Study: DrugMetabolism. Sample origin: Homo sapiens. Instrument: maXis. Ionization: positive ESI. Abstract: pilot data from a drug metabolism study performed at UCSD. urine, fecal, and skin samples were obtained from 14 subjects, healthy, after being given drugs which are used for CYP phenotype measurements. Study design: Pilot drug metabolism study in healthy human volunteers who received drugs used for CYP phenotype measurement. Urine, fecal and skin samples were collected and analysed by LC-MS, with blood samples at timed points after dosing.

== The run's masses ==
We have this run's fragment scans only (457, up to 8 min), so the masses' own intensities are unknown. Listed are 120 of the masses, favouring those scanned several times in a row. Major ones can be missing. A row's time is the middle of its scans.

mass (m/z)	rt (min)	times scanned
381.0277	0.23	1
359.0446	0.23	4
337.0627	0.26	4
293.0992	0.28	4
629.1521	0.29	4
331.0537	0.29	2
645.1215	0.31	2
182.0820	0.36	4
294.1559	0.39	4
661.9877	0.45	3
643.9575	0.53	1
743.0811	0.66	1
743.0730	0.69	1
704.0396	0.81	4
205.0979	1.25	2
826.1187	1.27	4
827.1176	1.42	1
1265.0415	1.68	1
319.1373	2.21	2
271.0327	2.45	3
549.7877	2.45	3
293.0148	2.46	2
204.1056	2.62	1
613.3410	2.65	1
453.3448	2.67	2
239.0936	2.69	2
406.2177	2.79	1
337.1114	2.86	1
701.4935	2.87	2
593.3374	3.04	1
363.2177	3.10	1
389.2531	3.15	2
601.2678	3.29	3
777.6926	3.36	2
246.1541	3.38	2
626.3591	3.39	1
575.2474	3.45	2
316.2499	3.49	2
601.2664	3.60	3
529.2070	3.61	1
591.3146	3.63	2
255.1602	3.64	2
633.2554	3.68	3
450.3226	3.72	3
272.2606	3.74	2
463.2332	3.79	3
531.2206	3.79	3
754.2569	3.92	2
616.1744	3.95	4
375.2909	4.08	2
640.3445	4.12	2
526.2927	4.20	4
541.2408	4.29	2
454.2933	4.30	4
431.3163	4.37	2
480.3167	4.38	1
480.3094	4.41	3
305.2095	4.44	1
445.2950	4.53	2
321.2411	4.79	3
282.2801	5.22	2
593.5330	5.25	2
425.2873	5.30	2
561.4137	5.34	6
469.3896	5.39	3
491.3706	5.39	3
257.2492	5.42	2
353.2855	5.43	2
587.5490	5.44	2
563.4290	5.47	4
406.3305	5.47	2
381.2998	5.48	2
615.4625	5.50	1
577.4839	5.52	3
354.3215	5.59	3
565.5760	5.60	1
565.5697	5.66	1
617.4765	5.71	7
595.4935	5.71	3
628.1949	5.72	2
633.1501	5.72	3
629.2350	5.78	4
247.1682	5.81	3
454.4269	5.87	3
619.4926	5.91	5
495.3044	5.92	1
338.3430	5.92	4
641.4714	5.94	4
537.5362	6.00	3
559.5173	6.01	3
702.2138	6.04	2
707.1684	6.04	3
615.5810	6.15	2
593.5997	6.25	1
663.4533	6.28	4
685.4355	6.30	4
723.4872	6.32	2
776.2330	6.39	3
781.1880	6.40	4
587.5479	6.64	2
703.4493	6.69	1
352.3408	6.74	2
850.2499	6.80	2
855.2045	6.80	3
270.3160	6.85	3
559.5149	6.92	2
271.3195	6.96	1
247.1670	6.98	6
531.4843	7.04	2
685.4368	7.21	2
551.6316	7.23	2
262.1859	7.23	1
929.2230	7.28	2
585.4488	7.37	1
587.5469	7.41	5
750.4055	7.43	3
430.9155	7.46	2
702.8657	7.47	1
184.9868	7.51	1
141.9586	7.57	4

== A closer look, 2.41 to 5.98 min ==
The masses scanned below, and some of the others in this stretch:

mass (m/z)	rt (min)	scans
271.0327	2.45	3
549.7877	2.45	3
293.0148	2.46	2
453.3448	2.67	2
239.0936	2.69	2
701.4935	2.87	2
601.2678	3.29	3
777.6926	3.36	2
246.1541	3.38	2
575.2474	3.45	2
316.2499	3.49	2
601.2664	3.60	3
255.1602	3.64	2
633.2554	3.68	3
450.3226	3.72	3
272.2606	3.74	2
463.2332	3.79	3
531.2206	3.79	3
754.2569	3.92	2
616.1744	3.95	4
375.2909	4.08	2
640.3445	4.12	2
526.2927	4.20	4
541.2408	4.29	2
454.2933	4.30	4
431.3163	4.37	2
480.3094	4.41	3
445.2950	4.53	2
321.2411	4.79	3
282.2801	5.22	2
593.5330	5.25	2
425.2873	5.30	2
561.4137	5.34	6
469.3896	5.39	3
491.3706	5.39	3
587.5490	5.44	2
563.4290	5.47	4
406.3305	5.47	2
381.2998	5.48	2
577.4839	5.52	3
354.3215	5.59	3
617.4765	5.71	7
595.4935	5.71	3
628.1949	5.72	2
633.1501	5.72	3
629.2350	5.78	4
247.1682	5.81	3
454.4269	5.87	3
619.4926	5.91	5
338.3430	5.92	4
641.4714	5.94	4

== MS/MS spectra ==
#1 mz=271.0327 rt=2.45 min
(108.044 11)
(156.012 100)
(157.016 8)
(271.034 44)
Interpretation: [M+H]+, C9H10N4O2S2, Cc1nnc(NS(=O)(=O)c2ccc(N)cc2)s1, sulfamethizole [level 2].
Annotated peaks:
  271.034 C9H11N4O2S2+ precursor
  108.044 C6H6NO+ loss of C3H5N3OS2

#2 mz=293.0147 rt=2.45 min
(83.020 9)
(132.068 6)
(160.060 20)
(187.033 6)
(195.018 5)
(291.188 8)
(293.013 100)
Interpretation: Comes out with scan 1, and the two masses fit one molecule, C9H10N4O2S2, as [M+H]+ there and [M+Na]+ here. [M+Na]+ of C9H10N4O2S2, probably sulfamethizole, Cc1nnc(NS(=O)(=O)c2ccc(N)cc2)s1. This ion alone may not settle the call. (p = 0.76)

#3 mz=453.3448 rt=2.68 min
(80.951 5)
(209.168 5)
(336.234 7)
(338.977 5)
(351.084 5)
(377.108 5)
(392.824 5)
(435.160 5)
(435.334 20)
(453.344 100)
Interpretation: Ion formula C24H45N4O4+; adduct and structure open. A better scan would help confirm this.

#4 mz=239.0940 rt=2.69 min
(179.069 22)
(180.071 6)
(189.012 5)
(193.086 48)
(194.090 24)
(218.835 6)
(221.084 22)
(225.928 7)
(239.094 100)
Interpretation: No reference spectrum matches. Ranked ion formulas (unconfirmed): C10H12FN4O2+ 0.24. Neutral losses: H2O to 221.084, CH2O2 to 193.086.

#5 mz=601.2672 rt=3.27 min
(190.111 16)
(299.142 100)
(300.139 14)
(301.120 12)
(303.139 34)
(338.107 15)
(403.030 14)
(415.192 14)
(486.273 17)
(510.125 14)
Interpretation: Best ion formula, uncertain: C33H37N4O7+. A better scan would help confirm this. (p = 0.75).
Annotated peaks:
  486.273 C30H36N3O3+ loss of C3HNO4
  303.139 C21H19O2+
  300.139 C21H18NO+
  299.142 C22H19O+

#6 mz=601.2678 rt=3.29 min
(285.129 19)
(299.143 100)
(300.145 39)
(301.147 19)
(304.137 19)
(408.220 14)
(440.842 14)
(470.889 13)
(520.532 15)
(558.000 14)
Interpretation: Best ion formula, uncertain: C33H37N4O7+. A better scan would help confirm this. (p = 0.75).
Annotated peaks:
  304.137 C13H22NO7+
  299.143 C22H19O+

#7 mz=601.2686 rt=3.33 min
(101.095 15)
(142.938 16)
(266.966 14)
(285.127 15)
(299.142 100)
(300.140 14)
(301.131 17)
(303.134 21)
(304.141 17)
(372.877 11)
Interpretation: Best ion formula, uncertain: C33H37N4O7+. A better scan would help confirm this. (p = 0.85).
Annotated peaks:
  300.140 C14H22NO6+
  299.142 C22H19O+
  285.127 C21H17O+
  101.095 C6H13O+

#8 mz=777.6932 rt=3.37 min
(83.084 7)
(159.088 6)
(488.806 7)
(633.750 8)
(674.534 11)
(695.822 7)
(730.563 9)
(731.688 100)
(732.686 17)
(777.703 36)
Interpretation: Ion formula C47H94NaO6+; adduct and structure open. A better scan would help confirm this. (p = 0.90).
Annotated peaks:
  731.688 C46H92NaO4+ loss of CH2O2
  83.084 C6H11+

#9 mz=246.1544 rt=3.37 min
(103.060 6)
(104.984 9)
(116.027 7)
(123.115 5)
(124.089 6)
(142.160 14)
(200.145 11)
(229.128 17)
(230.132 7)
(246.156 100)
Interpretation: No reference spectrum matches. No confident formula. Neutral losses: NH3 to 229.128. Low-mass fragments fit 142.160 C9H20N+.

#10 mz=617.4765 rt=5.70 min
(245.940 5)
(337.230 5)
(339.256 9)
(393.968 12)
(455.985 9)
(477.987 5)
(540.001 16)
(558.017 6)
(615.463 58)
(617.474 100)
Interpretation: Best ion formula, uncertain: C36H66NaO6+. A better scan would help confirm this.

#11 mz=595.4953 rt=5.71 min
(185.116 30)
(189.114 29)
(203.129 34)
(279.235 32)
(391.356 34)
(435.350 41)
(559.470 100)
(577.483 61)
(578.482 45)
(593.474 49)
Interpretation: Best ion formula, uncertain: C36H67O6+.

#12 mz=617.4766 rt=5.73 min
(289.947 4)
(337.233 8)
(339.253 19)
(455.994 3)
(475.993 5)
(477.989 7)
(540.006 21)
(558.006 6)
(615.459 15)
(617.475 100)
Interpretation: Best ion formula, uncertain: C36H66NaO6+. A better scan would help confirm this.

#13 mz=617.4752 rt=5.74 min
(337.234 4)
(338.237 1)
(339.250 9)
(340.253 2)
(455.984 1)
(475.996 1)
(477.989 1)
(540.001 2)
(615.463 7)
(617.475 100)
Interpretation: Best ion formula, uncertain: C36H66NaO6+. A better scan would help confirm this.

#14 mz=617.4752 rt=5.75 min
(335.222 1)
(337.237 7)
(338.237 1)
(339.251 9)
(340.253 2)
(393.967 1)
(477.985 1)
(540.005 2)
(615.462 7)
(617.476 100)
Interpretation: Likely formula C36H66O6 ([M+Na]+, ion C36H66NaO6+). (p = 0.83).
Annotated peaks:
  617.476 C36H66NaO6+ precursor
  335.222 C20H31O4+

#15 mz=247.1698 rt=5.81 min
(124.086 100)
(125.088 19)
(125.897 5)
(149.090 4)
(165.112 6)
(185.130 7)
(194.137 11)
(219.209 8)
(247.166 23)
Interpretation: Best ion formula, uncertain: C16H23O2+. A better scan would help confirm this. (p = 0.75).
Annotated peaks:
  247.166 C16H23O2+ precursor
  185.130 C14H17+ loss of C2H6O2

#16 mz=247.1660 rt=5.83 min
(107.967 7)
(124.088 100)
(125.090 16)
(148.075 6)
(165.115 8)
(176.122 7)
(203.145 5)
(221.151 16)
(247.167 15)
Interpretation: Best ion formula, uncertain: C12H19N6+. (p = 0.84).
Annotated peaks:
  247.167 C12H19N6+ precursor
  221.151 C10H17N6+ loss of C2H2
  124.088 C6H10N3+ loss of C6H9N3

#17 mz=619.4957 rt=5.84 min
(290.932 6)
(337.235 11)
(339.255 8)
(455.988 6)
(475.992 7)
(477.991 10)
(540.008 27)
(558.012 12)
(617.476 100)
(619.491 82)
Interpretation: Best ion formula, uncertain: C38H67O6+. A better scan would help confirm this.

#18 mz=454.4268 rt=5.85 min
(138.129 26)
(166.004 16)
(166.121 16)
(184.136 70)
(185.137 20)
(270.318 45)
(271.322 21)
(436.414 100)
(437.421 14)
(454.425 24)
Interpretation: Ion formula C28H56NO3+; adduct and structure open. A better scan would help confirm this.

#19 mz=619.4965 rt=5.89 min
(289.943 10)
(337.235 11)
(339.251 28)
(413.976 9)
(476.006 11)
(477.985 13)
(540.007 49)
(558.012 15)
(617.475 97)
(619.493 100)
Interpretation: Best ion formula, uncertain: C38H67O6+. A better scan would help confirm this.

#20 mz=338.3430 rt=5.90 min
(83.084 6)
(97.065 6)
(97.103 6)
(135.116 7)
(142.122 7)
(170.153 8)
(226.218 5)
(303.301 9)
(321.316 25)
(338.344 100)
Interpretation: Probably FA 22:1 amide, C22H43NO, as [M+H]+. (p = 0.76).
Annotated peaks:
  338.344 C22H44NO+ precursor
  321.316 C22H41O+ loss of NH3
  303.301 C22H39+ loss of H2O + NH3
  170.153 C10H20NO+ loss of C12H24
  142.122 C8H16NO+ loss of C14H28
  135.116 C10H15+
  97.065 C6H9O+
  83.084 C6H11+

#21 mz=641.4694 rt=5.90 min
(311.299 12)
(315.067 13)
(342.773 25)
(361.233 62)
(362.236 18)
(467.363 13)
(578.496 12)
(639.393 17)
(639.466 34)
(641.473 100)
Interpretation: Best ion formula, uncertain: C40H65O6+. A better scan would help confirm this.

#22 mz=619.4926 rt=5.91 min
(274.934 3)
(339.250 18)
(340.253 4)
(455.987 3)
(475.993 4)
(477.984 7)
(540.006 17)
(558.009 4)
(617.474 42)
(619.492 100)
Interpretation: Best ion formula, uncertain: C38H67O6+. A better scan would help confirm this.

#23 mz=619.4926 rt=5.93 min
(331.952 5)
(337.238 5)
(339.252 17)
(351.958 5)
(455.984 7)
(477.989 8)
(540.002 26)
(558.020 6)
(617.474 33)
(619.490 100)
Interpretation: Best ion formula, uncertain: C38H67O6+. A better scan would help confirm this.

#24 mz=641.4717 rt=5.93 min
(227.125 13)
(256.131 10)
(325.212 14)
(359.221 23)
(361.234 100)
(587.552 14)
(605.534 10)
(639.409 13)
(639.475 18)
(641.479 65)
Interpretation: Best ion formula, uncertain: C40H65O6+. A better scan would help confirm this. (p = 0.74).
Annotated peaks:
  641.479 C40H65O6+ precursor
  361.234 C22H33O4+
  359.221 C22H31O4+
  325.212 C22H29O2+
  227.125 C12H19O4+

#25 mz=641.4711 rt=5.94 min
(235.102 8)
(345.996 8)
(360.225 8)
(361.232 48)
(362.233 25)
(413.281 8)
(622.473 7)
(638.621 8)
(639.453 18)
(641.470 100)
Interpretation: Best ion formula, uncertain: C40H65O6+. A better scan would help confirm this.

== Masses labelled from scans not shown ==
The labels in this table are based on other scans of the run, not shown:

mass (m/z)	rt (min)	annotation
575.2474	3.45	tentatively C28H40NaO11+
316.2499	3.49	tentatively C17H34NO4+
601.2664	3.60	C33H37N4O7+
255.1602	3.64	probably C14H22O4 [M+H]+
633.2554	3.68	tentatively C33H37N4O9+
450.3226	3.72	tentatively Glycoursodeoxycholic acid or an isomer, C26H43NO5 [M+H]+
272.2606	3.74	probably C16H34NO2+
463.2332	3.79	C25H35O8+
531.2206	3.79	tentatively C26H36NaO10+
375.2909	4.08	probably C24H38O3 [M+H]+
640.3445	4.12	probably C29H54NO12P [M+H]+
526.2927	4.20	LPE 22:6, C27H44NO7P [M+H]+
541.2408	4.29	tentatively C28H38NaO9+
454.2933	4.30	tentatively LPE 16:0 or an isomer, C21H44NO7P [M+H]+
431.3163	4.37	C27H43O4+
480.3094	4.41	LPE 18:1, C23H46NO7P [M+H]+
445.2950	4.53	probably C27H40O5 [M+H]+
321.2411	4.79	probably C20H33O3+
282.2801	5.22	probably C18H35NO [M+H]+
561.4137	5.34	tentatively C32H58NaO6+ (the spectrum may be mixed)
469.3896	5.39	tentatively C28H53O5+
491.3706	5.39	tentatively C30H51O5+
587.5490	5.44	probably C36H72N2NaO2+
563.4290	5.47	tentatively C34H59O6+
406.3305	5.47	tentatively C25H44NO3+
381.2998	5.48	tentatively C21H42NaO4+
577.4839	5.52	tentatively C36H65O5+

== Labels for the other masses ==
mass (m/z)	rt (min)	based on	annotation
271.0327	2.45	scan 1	putatively sulfamethizole, C9H10N4O2S2 [M+H]+, often an added standard
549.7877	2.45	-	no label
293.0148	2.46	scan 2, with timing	probably [M+Na]+ of the molecule that gives 271.0327 (putatively sulfamethizole), often an added standard
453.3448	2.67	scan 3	probably C24H45N4O4+
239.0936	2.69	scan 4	no label
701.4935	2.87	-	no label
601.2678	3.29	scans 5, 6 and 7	tentatively C33H37N4O7+
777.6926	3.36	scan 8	probably C47H94NaO6+
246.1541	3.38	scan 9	no label
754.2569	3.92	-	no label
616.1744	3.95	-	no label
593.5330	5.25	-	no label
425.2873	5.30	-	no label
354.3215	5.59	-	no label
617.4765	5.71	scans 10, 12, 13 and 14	probably C36H66O6 [M+Na]+
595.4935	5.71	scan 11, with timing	probably [M+H]+ of the molecule that gives 617.4765 (C36H66O6)
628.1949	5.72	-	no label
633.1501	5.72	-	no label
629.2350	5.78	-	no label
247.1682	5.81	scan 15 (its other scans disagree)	tentatively C16H23O2+
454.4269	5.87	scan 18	probably C28H56NO3+
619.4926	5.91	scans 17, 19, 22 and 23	tentatively C38H67O6+
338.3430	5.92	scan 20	likely FA 22:1 amide, C22H43NO [M+H]+, usually a lab contaminant
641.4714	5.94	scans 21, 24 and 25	tentatively C40H65O6+

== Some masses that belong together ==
- At 2.45 min, 2 masses probably come from one molecule, putatively sulfamethizole (C9H10N4O2S2), often an added standard: 271.0327 [M+H]+ and 293.0148 [M+Na]+.
- At 5.71 min, 2 masses probably come from one molecule, C36H66O6: 617.4765 [M+Na]+ and 595.4935 [M+H]+.